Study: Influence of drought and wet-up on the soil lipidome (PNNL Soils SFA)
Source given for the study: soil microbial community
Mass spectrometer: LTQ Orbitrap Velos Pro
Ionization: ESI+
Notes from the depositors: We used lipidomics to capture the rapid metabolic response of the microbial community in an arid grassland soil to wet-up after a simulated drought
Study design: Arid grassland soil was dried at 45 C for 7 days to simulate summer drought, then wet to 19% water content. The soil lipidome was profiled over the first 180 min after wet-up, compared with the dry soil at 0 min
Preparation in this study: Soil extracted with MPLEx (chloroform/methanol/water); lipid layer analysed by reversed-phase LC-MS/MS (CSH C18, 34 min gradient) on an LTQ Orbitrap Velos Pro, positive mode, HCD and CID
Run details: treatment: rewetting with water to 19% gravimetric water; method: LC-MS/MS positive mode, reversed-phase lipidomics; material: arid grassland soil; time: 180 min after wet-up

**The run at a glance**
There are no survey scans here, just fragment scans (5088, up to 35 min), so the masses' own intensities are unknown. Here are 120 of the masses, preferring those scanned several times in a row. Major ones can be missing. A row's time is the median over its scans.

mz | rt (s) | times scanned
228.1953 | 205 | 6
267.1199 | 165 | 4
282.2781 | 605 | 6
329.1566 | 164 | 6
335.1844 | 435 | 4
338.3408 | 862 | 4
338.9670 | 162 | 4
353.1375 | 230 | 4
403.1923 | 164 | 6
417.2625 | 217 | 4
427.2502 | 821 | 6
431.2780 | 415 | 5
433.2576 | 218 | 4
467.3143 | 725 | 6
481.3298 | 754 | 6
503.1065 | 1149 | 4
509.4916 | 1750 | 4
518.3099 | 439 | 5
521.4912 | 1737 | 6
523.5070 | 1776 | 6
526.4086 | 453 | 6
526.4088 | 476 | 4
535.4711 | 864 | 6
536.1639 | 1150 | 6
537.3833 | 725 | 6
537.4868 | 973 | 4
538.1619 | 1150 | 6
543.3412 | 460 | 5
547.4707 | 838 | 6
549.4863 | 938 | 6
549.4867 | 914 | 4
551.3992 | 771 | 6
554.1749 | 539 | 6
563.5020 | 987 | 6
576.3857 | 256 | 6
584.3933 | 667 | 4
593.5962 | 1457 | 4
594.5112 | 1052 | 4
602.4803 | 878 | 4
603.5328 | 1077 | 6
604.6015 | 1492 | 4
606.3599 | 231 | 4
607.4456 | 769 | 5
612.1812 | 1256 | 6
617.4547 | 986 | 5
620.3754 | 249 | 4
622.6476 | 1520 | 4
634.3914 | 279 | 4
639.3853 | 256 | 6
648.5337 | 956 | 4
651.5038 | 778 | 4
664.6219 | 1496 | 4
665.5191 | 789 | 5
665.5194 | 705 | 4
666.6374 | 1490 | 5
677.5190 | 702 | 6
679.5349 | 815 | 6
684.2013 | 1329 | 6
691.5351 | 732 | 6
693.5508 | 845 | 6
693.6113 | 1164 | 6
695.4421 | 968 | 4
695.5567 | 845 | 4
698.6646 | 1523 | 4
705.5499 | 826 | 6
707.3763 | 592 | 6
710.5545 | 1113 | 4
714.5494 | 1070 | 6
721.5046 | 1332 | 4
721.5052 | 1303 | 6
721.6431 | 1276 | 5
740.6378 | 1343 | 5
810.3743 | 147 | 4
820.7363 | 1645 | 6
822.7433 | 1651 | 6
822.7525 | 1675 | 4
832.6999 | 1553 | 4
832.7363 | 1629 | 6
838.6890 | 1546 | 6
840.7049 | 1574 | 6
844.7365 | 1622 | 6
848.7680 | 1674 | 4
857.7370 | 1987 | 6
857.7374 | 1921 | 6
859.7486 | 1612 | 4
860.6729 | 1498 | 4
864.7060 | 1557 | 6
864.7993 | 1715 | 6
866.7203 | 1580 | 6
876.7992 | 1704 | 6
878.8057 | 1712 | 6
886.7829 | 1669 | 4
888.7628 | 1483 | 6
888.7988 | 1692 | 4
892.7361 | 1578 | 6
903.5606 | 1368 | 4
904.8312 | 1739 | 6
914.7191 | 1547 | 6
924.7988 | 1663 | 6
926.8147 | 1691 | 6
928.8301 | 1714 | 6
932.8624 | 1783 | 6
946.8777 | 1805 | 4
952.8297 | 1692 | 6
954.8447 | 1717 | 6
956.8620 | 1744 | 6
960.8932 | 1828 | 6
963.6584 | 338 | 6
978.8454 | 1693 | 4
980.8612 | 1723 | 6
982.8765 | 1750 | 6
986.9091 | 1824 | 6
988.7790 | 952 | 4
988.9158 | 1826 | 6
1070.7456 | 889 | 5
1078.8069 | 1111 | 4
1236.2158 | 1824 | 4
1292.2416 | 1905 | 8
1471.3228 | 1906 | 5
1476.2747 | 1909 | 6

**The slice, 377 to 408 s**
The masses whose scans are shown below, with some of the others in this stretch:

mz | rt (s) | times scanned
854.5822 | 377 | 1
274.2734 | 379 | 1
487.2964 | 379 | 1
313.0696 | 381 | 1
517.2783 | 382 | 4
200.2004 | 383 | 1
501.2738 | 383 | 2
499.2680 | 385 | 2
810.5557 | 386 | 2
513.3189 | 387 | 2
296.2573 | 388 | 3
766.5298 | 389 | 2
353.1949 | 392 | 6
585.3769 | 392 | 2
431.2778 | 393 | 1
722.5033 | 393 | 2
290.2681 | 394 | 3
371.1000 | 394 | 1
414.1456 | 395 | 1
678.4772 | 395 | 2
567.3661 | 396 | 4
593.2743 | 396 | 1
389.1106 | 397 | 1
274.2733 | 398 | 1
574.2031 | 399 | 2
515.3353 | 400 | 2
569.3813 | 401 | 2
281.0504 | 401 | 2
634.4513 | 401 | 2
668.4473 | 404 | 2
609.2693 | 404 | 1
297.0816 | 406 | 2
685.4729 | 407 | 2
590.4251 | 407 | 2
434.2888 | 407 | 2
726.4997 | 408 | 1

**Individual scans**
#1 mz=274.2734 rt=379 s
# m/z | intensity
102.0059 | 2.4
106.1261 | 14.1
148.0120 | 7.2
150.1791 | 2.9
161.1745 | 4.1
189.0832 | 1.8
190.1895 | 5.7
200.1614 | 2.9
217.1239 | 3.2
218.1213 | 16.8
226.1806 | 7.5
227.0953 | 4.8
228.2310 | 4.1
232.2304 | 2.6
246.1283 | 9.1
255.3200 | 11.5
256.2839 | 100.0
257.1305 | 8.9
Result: Tentative composition C16H36NO2+. Some main peaks are unassigned, so the spectrum may be mixed.

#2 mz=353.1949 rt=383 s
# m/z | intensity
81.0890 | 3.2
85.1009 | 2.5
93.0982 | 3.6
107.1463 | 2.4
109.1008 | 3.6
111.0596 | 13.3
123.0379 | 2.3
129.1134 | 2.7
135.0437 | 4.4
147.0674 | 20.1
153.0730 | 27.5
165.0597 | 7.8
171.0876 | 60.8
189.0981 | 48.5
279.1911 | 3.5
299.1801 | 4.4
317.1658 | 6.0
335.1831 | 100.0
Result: Ion formula C19H29O6+; adduct and structure open. A better scan would help confirm this. Some main peaks are unassigned, so the spectrum may be mixed.

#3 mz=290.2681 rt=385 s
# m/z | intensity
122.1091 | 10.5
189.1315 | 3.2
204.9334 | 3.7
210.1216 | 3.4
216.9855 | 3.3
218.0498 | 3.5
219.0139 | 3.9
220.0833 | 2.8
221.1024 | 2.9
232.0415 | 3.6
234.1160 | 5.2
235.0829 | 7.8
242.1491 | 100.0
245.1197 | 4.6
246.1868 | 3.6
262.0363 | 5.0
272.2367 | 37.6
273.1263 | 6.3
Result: Ion formula C16H36NO3+; adduct and structure open. A better scan would help confirm this. Some main peaks are unassigned, so the spectrum may be mixed.

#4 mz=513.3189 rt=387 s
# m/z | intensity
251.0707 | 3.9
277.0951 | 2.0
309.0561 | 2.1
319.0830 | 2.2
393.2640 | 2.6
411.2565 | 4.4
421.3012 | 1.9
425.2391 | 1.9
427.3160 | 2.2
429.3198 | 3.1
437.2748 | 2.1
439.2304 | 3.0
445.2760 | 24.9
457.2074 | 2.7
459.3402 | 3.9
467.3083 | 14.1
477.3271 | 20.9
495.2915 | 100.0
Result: Ion formula C31H45O6+; adduct and structure open. A better scan would help confirm this. Some main peaks are unassigned, so the spectrum may be mixed.

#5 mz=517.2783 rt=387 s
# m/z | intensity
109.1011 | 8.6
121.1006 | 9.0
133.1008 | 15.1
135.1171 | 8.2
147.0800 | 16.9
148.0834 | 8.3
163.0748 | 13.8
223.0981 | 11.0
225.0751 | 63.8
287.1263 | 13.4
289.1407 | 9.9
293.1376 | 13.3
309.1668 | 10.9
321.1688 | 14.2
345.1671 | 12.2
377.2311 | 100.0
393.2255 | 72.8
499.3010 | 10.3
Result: By mass alone: 135.1171 C10H15+, 133.1008 C10H13+, 121.1006 C9H13+, 109.1011 C8H13+.

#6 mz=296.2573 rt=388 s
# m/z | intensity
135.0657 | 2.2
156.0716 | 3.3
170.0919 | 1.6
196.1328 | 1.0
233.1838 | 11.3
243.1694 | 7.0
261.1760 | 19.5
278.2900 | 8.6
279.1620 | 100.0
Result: Ion formula C18H34NO2+; adduct and structure open. A better scan would help confirm this. Some main peaks are unassigned, so the spectrum may be mixed.

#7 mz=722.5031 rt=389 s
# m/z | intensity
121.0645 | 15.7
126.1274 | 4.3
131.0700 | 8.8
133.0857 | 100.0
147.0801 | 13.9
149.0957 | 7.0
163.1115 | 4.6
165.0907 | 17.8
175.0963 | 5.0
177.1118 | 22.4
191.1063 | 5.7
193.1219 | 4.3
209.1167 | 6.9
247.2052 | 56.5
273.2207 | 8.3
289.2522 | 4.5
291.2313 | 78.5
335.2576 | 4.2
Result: [M+NH4]+ of C37H68O12; a weak lead is CCCCCCCCCc1ccc(OCCOCCOCCOCCOCCOCCOCCOCCOCCOCCOCCO)cc1 or something close to it. Class: Phenol ethers.
Ranked candidates for C37H68O12 [M+NH4]+:
- CCCCCCCCCc1ccc(OCCOCCOCCOCCOCCOCCOCCOCCOCCOCCOCCO)cc1: 39%
- CCCCCCC(C)(C)c1ccc(OCCOCCOCCOCCOCCOCCOCCOCCOCCOCCOCCO)cc1: 5%
- CCC(C)CCC(CC)c1ccc(OCCOCCOCCOCCOCCOCCOCCOCCOCCOCCOCCO)cc1: 5%
- CCCCCC(C)(CC)c1ccc(OCCOCCOCCOCCOCCOCCOCCOCCOCCOCCOCCO)cc1: 4%
- something else: 47%
Assigned peaks:
- m/z 121.0645 C8H9O+
- m/z 131.0700 C6H11O3+
- m/z 133.0857 C6H13O3+
- m/z 147.0801 C10H11O+
- m/z 149.0957 C10H13O+
- m/z 163.1115 C11H15O+
- m/z 165.0907 C10H13O2+
- m/z 175.0963 C8H15O4+
- m/z 177.1118 C8H17O4+
- m/z 191.1063 C12H15O2+
- m/z 193.1219 C12H17O2+
- m/z 209.1167 C12H17O3+
- m/z 247.2052 C17H27O+
- m/z 273.2207 C19H29O+
- m/z 289.2522 C20H33O+
- m/z 291.2313 C19H31O2+
- m/z 335.2576 C21H35O3+

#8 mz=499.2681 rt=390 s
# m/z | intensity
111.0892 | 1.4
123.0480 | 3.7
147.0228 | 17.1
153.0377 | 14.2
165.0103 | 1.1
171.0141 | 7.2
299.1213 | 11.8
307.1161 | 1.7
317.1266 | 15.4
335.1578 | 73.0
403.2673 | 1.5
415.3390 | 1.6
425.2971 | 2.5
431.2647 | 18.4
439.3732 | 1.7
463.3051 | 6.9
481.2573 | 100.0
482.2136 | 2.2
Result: Tentative composition C29H39O7+. A better scan would help confirm this. Some main peaks are unassigned, so the spectrum may be mixed.

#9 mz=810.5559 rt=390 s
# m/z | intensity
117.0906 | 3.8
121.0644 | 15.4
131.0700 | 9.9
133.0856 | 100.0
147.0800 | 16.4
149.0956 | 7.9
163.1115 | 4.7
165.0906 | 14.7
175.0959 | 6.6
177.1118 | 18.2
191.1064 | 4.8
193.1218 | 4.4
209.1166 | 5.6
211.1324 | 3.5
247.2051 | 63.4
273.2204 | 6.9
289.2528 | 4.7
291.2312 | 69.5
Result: [M+NH4]+ of C41H76O14; a weak lead is CCCCCCCCCc1ccc(OCCOCCOCCOCCOCCOCCOCCOCCOCCOCCOCCOCCOCCO)cc1 or something close to it. Class: Phenol ethers.
Ranked candidates for C41H76O14 [M+NH4]+:
- CCCCCCCCCc1ccc(OCCOCCOCCOCCOCCOCCOCCOCCOCCOCCOCCOCCOCCO)cc1: 38%
- CCC(C)CCC(CC)c1ccc(OCCOCCOCCOCCOCCOCCOCCOCCOCCOCCOCCOCCOCCO)cc1: 6%
- CCCCCCC(C)(C)c1ccc(OCCOCCOCCOCCOCCOCCOCCOCCOCCOCCOCCOCCOCCO)cc1: 5%
- CCCCCC(C)(CC)c1ccc(OCCOCCOCCOCCOCCOCCOCCOCCOCCOCCOCCOCCOCCO)cc1: 4%
- something else: 47%
Assigned peaks:
- m/z 121.0644 C8H9O+
- m/z 131.0700 C6H11O3+
- m/z 133.0856 C6H13O3+
- m/z 147.0800 C10H11O+
- m/z 149.0956 C10H13O+
- m/z 163.1115 C11H15O+
- m/z 165.0906 C10H13O2+
- m/z 175.0959 C8H15O4+
- m/z 177.1118 C8H17O4+
- m/z 191.1064 C12H15O2+
- m/z 193.1218 C12H17O2+
- m/z 209.1166 C12H17O3+
- m/z 247.2051 C17H27O+
- m/z 273.2204 C19H29O+
- m/z 289.2528 C20H33O+
- m/z 291.2312 C19H31O2+

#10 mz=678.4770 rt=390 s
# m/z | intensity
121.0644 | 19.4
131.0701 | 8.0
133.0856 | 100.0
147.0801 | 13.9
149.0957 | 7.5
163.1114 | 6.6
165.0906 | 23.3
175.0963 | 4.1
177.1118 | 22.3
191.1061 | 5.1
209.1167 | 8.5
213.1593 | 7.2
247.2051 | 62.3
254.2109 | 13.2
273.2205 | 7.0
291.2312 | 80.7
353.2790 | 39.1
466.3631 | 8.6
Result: [M+NH4]+ of C35H64O11; a weak lead is CCCCCCCCCc1ccc(OCCOCCOCCOCCOCCOCCOCCOCCOCCOCCO)cc1 or something close to it. Class: Phenol ethers.
Ranked candidates for C35H64O11 [M+NH4]+:
- CCCCCCCCCc1ccc(OCCOCCOCCOCCOCCOCCOCCOCCOCCOCCO)cc1: 34%
- CC(C)CC(C)CC(C)c1ccc(OCCOCCOCCOCCOCCOCCOCCOCCOCCOCCO)cc1: 6%
- CCC(C)CCC(CC)c1ccc(OCCOCCOCCOCCOCCOCCOCCOCCOCCOCCO)cc1: 6%
- CCCCCCC(C)(C)c1ccc(OCCOCCOCCOCCOCCOCCOCCOCCOCCOCCO)cc1: 4%
- CC(C)CCCCCCc1ccc(OCCOCCOCCOCCOCCOCCOCCOCCOCCOCCO)cc1: 3%
- something else: 47%
Assigned peaks:
- m/z 121.0644 C8H9O+
- m/z 131.0701 C6H11O3+
- m/z 133.0856 C6H13O3+
- m/z 147.0801 C10H11O+
- m/z 149.0957 C10H13O+
- m/z 163.1114 C11H15O+
- m/z 165.0906 C10H13O2+
- m/z 175.0963 C8H15O4+
- m/z 177.1118 C8H17O4+
- m/z 191.1061 C12H15O2+
- m/z 209.1167 C12H17O3+
- m/z 247.2051 C17H27O+
- m/z 254.2109 C15H28NO2+
- m/z 273.2205 C19H29O+
- m/z 291.2312 C19H31O2+

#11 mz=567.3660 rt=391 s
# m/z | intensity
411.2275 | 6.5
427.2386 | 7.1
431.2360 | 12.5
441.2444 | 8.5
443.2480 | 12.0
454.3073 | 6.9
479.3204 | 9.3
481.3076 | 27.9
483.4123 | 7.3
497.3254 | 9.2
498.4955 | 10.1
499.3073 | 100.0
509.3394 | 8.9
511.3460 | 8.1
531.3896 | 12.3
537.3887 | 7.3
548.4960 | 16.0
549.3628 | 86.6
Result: Ion formula C35H51O6+; adduct and structure open. A better scan would help confirm this.

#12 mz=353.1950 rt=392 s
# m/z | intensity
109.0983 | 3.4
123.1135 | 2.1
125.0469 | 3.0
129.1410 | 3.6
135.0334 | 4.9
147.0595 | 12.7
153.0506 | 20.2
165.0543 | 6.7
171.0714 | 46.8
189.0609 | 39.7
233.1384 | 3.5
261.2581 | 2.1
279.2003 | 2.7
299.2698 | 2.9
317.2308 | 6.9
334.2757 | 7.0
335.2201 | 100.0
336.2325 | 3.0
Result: Ion formula C19H29O6+; adduct and structure open. A better scan would help confirm this. Some main peaks are unassigned, so the spectrum may be mixed.

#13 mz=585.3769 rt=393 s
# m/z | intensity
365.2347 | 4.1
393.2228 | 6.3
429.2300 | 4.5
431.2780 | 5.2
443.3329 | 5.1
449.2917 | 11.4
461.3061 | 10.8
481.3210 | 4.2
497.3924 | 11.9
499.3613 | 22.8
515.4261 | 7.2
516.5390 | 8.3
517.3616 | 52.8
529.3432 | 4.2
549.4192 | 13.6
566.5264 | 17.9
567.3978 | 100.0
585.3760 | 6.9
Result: Ion formula C35H53O7+; adduct and structure open. A better scan would help confirm this. Some main peaks are unassigned, so the spectrum may be mixed.

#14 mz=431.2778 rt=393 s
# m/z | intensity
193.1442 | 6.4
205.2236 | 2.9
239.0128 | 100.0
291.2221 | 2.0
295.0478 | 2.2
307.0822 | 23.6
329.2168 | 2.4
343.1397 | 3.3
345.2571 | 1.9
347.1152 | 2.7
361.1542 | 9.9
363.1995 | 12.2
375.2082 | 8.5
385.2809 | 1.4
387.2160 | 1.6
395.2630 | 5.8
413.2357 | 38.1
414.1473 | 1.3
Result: Tentative composition C26H39O5+. A better scan would help confirm this. Some main peaks are unassigned, so the spectrum may be mixed.

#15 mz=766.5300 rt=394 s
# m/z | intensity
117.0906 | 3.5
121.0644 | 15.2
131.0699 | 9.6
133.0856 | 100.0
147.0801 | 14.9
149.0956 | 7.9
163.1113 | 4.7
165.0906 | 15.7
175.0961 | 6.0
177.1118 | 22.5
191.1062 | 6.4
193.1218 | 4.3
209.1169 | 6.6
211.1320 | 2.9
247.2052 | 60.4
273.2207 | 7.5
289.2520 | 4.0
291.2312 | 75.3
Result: [M+NH4]+ of C39H72O13; a weak lead is CCCCCCCCCc1ccc(OCCOCCOCCOCCOCCOCCOCCOCCOCCOCCOCCOCCO)cc1 or something close to it.
Ranked candidates for C39H72O13 [M+NH4]+:
- CCCCCCCCCc1ccc(OCCOCCOCCOCCOCCOCCOCCOCCOCCOCCOCCOCCO)cc1: 36%
- CCC(C)CCC(CC)c1ccc(OCCOCCOCCOCCOCCOCCOCCOCCOCCOCCOCCOCCO)cc1: 4%
- CCCCCCC(C)(C)c1ccc(OCCOCCOCCOCCOCCOCCOCCOCCOCCOCCOCCOCCO)cc1: 3%
- something else: 57%
Assigned peaks:
- m/z 121.0644 C8H9O+
- m/z 131.0699 C6H11O3+
- m/z 133.0856 C6H13O3+
- m/z 147.0801 C10H11O+
- m/z 149.0956 C10H13O+
- m/z 163.1113 C11H15O+
- m/z 165.0906 C10H13O2+
- m/z 175.0961 C8H15O4+
- m/z 177.1118 C8H17O4+
- m/z 191.1062 C12H15O2+
- m/z 193.1218 C12H17O2+
- m/z 209.1169 C12H17O3+
- m/z 247.2052 C17H27O+
- m/z 273.2207 C19H29O+
- m/z 289.2520 C20H33O+
- m/z 291.2312 C19H31O2+

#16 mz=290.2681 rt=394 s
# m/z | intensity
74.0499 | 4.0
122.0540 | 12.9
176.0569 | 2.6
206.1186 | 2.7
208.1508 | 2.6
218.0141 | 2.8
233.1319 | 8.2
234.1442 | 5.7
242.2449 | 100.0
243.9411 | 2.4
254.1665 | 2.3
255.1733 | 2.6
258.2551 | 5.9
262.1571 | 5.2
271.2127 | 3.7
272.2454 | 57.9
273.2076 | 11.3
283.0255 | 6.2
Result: Tentative composition C16H36NO3+. A better scan would help confirm this. Some main peaks are unassigned, so the spectrum may be mixed.

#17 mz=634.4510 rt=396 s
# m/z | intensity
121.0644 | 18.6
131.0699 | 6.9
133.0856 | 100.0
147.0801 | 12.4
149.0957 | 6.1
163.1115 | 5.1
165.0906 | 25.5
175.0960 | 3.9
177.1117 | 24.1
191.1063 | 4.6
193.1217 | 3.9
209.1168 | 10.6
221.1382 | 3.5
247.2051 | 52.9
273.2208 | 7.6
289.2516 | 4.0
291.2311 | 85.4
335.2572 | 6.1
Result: Tentatively Nonoxynol-9, CCCCCCCCCc1ccc(OCCOCCOCCOCCOCCOCCOCCOCCOCCO)cc1 (C33H60O10, [M+NH4]+). Class: Phenol ethers.
Ranked candidates for C33H60O10 [M+NH4]+:
- Nonoxynol-9, CCCCCCCCCc1ccc(OCCOCCOCCOCCOCCOCCOCCOCCOCCO)cc1: 52%
- CCC(C)CCC(CC)c1ccc(OCCOCCOCCOCCOCCOCCOCCOCCOCCO)cc1: 7%
- CCC(C)CC(C)(CC)c1ccc(OCCOCCOCCOCCOCCOCCOCCOCCOCCO)cc1: 6%
- CCCCCCC(C)(C)c1ccc(OCCOCCOCCOCCOCCOCCOCCOCCOCCO)cc1: 5%
- something else: 30%
Assigned peaks:
- m/z 121.0644 C8H9O+
- m/z 131.0699 C6H11O3+
- m/z 133.0856 C6H13O3+
- m/z 147.0801 C10H11O+
- m/z 149.0957 C10H13O+
- m/z 163.1115 C11H15O+
- m/z 165.0906 C10H13O2+
- m/z 177.1117 C8H17O4+
- m/z 191.1063 C12H15O2+
- m/z 209.1168 C12H17O3+
- m/z 247.2051 C17H27O+
- m/z 273.2208 C19H29O+
- m/z 289.2516 C20H33O+
- m/z 291.2311 C19H31O2+
- m/z 335.2572 C21H35O3+

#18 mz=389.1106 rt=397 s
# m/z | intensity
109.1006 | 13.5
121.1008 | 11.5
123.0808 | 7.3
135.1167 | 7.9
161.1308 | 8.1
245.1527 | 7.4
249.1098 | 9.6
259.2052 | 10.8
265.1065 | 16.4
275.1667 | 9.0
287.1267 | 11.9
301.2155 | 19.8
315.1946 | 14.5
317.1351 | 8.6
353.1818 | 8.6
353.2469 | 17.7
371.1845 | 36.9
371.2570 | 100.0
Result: By mass alone: 135.1167 C10H15+, 121.1008 C9H13+, 109.1006 C8H13+.

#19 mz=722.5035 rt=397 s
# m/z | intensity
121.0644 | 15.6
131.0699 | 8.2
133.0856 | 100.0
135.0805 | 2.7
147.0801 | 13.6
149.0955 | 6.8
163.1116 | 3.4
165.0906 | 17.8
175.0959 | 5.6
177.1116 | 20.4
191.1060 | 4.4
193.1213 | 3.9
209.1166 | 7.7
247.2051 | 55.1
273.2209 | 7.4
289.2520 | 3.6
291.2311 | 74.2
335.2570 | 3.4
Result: [M+NH4]+ of C37H68O12; a weak lead is CCCCCCCCCc1ccc(OCCOCCOCCOCCOCCOCCOCCOCCOCCOCCOCCO)cc1 or something close to it.
Ranked candidates for C37H68O12 [M+NH4]+:
- CCCCCCCCCc1ccc(OCCOCCOCCOCCOCCOCCOCCOCCOCCOCCOCCO)cc1: 39%
- CCCCCCC(C)(C)c1ccc(OCCOCCOCCOCCOCCOCCOCCOCCOCCOCCOCCO)cc1: 5%
- CCC(C)CCC(CC)c1ccc(OCCOCCOCCOCCOCCOCCOCCOCCOCCOCCOCCO)cc1: 5%
- CCCCCC(C)(CC)c1ccc(OCCOCCOCCOCCOCCOCCOCCOCCOCCOCCOCCO)cc1: 4%
- something else: 47%
Assigned peaks:
- m/z 121.0644 C8H9O+
- m/z 131.0699 C6H11O3+
- m/z 133.0856 C6H13O3+
- m/z 147.0801 C10H11O+
- m/z 149.0955 C10H13O+
- m/z 165.0906 C10H13O2+
- m/z 175.0959 C8H15O4+
- m/z 177.1116 C8H17O4+
- m/z 191.1060 C12H15O2+
- m/z 209.1166 C12H17O3+
- m/z 247.2051 C17H27O+
- m/z 273.2209 C19H29O+
- m/z 291.2311 C19H31O2+

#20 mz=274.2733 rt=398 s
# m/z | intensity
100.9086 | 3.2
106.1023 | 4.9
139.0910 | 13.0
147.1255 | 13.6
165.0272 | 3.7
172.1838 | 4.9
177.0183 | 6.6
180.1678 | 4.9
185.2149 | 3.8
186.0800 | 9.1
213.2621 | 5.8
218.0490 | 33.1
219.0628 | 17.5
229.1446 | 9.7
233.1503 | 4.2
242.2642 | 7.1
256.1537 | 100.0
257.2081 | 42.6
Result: Tentative composition C16H36NO2+. Some main peaks are unassigned, so the spectrum may be mixed.

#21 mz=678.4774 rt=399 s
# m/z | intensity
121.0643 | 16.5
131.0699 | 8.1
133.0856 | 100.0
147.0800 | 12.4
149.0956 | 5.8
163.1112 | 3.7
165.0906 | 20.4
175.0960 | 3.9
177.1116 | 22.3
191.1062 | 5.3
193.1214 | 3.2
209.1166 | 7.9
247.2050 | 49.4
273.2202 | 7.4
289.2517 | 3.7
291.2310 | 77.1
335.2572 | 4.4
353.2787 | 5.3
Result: [M+NH4]+ of C35H64O11; a weak lead is CCCCCCCCCc1ccc(OCCOCCOCCOCCOCCOCCOCCOCCOCCOCCO)cc1 or something close to it.
Ranked candidates for C35H64O11 [M+NH4]+:
- CCCCCCCCCc1ccc(OCCOCCOCCOCCOCCOCCOCCOCCOCCOCCO)cc1: 34%
- CC(C)CC(C)CC(C)c1ccc(OCCOCCOCCOCCOCCOCCOCCOCCOCCOCCO)cc1: 6%
- CCC(C)CCC(CC)c1ccc(OCCOCCOCCOCCOCCOCCOCCOCCOCCOCCO)cc1: 6%
- CCCCCCC(C)(C)c1ccc(OCCOCCOCCOCCOCCOCCOCCOCCOCCOCCO)cc1: 4%
- CC(C)CCCCCCc1ccc(OCCOCCOCCOCCOCCOCCOCCOCCOCCOCCO)cc1: 3%
- something else: 47%
Assigned peaks:
- m/z 121.0643 C8H9O+
- m/z 131.0699 C6H11O3+
- m/z 133.0856 C6H13O3+
- m/z 147.0800 C10H11O+
- m/z 149.0956 C10H13O+
- m/z 165.0906 C10H13O2+
- m/z 177.1116 C8H17O4+
- m/z 191.1062 C12H15O2+
- m/z 209.1166 C12H17O3+
- m/z 247.2050 C17H27O+
- m/z 273.2202 C19H29O+
- m/z 291.2310 C19H31O2+
- m/z 335.2572 C21H35O3+

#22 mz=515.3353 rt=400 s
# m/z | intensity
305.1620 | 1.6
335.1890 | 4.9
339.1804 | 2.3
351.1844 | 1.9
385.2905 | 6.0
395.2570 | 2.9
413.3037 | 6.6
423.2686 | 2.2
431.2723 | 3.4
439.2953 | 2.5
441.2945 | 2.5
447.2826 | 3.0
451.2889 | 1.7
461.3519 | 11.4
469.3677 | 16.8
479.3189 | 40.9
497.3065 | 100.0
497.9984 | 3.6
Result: Tentative composition C31H47O6+. A better scan would help confirm this. Some main peaks are unassigned, so the spectrum may be mixed.

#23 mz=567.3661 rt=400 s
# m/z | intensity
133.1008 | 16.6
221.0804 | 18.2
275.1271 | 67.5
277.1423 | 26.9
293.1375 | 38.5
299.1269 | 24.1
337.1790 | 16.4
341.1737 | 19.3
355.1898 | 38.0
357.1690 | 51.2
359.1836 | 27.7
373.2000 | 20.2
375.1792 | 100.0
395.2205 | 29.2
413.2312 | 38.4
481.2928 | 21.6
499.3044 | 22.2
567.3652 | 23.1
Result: Likely formula C35H50O6 ([M+H]+, ion C35H51O6+).
Assigned peaks:
- m/z 133.1008 C10H13+
- m/z 221.0804 C12H13O4+
- m/z 275.1271 C16H19O4+
- m/z 277.1423 C16H21O4+
- m/z 293.1375 C16H21O5+
- m/z 299.1269 C18H19O4+
- m/z 337.1790 C22H25O3+
- m/z 341.1737 C21H25O4+
- m/z 355.1898 C22H27O4+
- m/z 357.1690 C21H25O5+
- m/z 359.1836 C21H27O5+
- m/z 373.2000 C22H29O5+
- m/z 375.1792 C21H27O6+
- m/z 395.2205 C25H31O4+
- m/z 413.2312 C25H33O5+
- m/z 481.2928 C30H41O5+
- m/z 499.3044 C30H43O6+
- m/z 567.3652 C35H51O6+ (precursor)

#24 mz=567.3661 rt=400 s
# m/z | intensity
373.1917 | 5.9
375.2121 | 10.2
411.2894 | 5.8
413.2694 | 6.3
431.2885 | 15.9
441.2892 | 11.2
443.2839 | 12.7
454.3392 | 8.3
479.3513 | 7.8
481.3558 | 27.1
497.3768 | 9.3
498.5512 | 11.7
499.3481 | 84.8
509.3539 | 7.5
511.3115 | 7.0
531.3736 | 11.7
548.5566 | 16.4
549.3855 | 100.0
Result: Ion formula C35H51O6+; adduct and structure open. A better scan would help confirm this. Some main peaks are unassigned, so the spectrum may be mixed.

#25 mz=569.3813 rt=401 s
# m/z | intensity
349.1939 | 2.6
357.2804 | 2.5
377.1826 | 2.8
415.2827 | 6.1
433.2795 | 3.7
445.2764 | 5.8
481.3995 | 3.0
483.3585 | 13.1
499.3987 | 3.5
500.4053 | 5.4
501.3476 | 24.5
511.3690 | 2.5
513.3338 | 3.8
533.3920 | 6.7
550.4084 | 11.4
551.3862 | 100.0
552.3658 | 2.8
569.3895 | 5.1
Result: Ion formula C35H53O6+; adduct and structure open. A better scan would help confirm this. Some main peaks are unassigned, so the spectrum may be mixed.

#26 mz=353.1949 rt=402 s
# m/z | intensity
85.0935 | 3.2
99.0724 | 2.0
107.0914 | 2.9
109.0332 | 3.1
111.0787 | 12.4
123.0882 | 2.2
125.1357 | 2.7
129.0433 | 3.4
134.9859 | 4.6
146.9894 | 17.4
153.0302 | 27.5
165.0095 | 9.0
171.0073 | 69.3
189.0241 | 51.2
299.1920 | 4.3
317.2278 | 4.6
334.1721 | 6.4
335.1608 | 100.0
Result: Ion formula C19H29O6+; adduct and structure open. A better scan would help confirm this. Some main peaks are unassigned, so the spectrum may be mixed.

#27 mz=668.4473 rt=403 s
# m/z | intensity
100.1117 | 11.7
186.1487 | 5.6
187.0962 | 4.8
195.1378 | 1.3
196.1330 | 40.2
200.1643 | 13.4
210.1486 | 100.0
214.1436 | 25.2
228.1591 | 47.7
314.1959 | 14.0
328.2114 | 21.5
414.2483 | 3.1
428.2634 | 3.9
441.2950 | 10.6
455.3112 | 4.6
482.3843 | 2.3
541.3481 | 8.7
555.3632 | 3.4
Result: [M+H]+ of C35H61N3O9; a weak lead is CCC(C)C1C(=O)OC(C(C)C)C(=O)N(C)C(CC(C)C)C(=O)OC(C(C)C)C(=O)N(C)C(C(C)C)C(=O)OC(C(C)C)C(=O)N1C or something close to it. Class: Peptidomimetics.
Assigned peaks:
- m/z 100.1117 C6H14N+
- m/z 186.1487 C10H20NO2+
- m/z 187.0962 C9H15O4+
- m/z 196.1330 C11H18NO2+
- m/z 200.1643 C11H22NO2+
- m/z 210.1486 C12H20NO2+
- m/z 214.1436 C11H20NO3+
- m/z 228.1591 C12H22NO3+
- m/z 314.1959 C16H28NO5+
- m/z 328.2114 C17H30NO5+
- m/z 441.2950 C23H41N2O6+
- m/z 455.3112 C24H43N2O6+
- m/z 541.3481 C28H49N2O8+

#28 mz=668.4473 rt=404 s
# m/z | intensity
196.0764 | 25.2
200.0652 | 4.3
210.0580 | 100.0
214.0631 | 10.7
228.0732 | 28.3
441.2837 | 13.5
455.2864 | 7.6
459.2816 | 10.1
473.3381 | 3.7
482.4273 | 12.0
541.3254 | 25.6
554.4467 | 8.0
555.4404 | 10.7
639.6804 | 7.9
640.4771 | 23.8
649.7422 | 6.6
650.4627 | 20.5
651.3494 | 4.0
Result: Ion formula C35H62N3O9+; adduct and structure open. A better scan would help confirm this.

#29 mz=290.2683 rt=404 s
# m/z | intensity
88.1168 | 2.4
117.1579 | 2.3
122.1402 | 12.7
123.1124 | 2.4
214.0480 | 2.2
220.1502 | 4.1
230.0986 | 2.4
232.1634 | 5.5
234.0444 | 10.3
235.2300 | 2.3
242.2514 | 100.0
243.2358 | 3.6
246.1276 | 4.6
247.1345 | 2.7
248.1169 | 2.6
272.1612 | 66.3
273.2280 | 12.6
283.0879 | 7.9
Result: Tentative composition C16H36NO3+. A better scan would help confirm this. Some main peaks are unassigned, so the spectrum may be mixed.

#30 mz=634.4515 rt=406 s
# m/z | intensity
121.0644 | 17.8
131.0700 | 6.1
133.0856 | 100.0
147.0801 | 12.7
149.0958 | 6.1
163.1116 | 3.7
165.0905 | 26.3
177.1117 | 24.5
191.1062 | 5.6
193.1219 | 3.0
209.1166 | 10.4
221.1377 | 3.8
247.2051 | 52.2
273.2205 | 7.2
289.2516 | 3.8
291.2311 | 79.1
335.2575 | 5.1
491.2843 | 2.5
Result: Tentatively Nonoxynol-9, CCCCCCCCCc1ccc(OCCOCCOCCOCCOCCOCCOCCOCCOCCO)cc1 (C33H60O10, [M+NH4]+). Class: Phenol ethers.
Ranked candidates for C33H60O10 [M+NH4]+:
- Nonoxynol-9, CCCCCCCCCc1ccc(OCCOCCOCCOCCOCCOCCOCCOCCOCCO)cc1: 52%
- CCC(C)CCC(CC)c1ccc(OCCOCCOCCOCCOCCOCCOCCOCCOCCO)cc1: 7%
- CCC(C)CC(C)(CC)c1ccc(OCCOCCOCCOCCOCCOCCOCCOCCOCCO)cc1: 6%
- CCCCCCC(C)(C)c1ccc(OCCOCCOCCOCCOCCOCCOCCOCCOCCO)cc1: 5%
- something else: 30%
Assigned peaks:
- m/z 121.0644 C8H9O+
- m/z 131.0700 C6H11O3+
- m/z 133.0856 C6H13O3+
- m/z 147.0801 C10H11O+
- m/z 149.0958 C10H13O+
- m/z 165.0905 C10H13O2+
- m/z 177.1117 C8H17O4+
- m/z 191.1062 C12H15O2+
- m/z 209.1166 C12H17O3+
- m/z 247.2051 C17H27O+
- m/z 273.2205 C19H29O+
- m/z 291.2311 C19H31O2+
- m/z 335.2575 C21H35O3+

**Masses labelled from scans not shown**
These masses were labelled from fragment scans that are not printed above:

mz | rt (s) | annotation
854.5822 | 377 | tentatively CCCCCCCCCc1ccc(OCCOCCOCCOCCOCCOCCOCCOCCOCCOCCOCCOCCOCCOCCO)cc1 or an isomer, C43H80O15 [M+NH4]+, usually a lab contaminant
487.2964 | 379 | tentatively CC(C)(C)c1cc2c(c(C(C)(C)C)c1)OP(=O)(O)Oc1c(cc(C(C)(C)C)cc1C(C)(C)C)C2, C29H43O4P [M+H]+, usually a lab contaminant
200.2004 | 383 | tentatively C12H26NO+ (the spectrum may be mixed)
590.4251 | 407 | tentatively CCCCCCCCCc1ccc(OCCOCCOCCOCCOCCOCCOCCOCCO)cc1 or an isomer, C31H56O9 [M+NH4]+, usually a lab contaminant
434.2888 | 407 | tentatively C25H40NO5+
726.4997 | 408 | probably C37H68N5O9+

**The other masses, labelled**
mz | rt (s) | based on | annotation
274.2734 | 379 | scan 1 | tentatively C16H36NO2+ (the spectrum may be mixed)
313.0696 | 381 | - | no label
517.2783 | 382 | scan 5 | no label
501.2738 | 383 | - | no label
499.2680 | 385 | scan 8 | tentatively C29H39O7+ (the spectrum may be mixed)
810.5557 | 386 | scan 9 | tentatively CCCCCCCCCc1ccc(OCCOCCOCCOCCOCCOCCOCCOCCOCCOCCOCCOCCOCCO)cc1 or an isomer, C41H76O14 [M+NH4]+, usually a lab contaminant
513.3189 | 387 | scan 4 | probably C31H45O6+ (the spectrum may be mixed)
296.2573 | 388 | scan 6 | probably C18H34NO2+ (the spectrum may be mixed)
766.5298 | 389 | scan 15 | tentatively CCCCCCCCCc1ccc(OCCOCCOCCOCCOCCOCCOCCOCCOCCOCCOCCOCCO)cc1 or an isomer, C39H72O13 [M+NH4]+, usually a lab contaminant
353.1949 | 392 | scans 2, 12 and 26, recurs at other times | probably C19H29O6+ (the spectrum may be mixed) (perhaps background, or a peak's tail)
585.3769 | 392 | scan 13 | probably C35H53O7+ (the spectrum may be mixed)
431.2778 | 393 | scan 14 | tentatively C26H39O5+ (the spectrum may be mixed)
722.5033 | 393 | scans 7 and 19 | tentatively CCCCCCCCCc1ccc(OCCOCCOCCOCCOCCOCCOCCOCCOCCOCCOCCO)cc1 or an isomer, C37H68O12 [M+NH4]+, usually a lab contaminant
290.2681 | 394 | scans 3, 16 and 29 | probably C16H36NO3+ (the spectrum may be mixed)
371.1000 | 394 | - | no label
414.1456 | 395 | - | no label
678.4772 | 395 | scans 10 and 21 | tentatively CCCCCCCCCc1ccc(OCCOCCOCCOCCOCCOCCOCCOCCOCCOCCO)cc1 or an isomer, C35H64O11 [M+NH4]+, usually a lab contaminant
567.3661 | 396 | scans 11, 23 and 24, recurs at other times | probably C35H50O6 [M+H]+ (perhaps background, or a peak's tail)
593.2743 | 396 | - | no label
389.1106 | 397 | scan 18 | no label
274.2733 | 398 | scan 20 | tentatively C16H36NO2+ (the spectrum may be mixed)
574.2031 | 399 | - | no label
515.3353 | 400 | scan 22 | tentatively C31H47O6+ (the spectrum may be mixed)
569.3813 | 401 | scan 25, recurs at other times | probably C35H53O6+ (the spectrum may be mixed) (perhaps background, or a peak's tail)
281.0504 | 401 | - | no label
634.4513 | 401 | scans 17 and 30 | tentatively Nonoxynol-9, C33H60O10 [M+NH4]+, usually a lab contaminant
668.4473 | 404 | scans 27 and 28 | tentatively CCC(C)C1C(=O)OC(C(C)C)C(=O)N(C)C(CC(C)C)C(=O)OC(C(C)C)C(=O)N(C)C(C(C)C)C(=O)OC(C(C)C)C(=O)N1C or an isomer, C35H61N3O9 [M+H]+
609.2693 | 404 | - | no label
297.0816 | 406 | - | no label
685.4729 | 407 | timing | probably [M+NH4]+ of the molecule that gives 668.4473 (C35H61N3O9)

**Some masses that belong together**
- At 404 s, 2 masses probably come from one molecule, tentatively CCC(C)C1C(=O)OC(C(C)C)C(=O)N(C)C(CC(C)C)C(=O)OC(C(C)C)C(=O)N(C)C(C(C)C)C(=O)OC(C(C)C)C(=O)N1C or an isomer (C35H61N3O9): 668.4473 [M+H]+ and 685.4729 [M+NH4]+.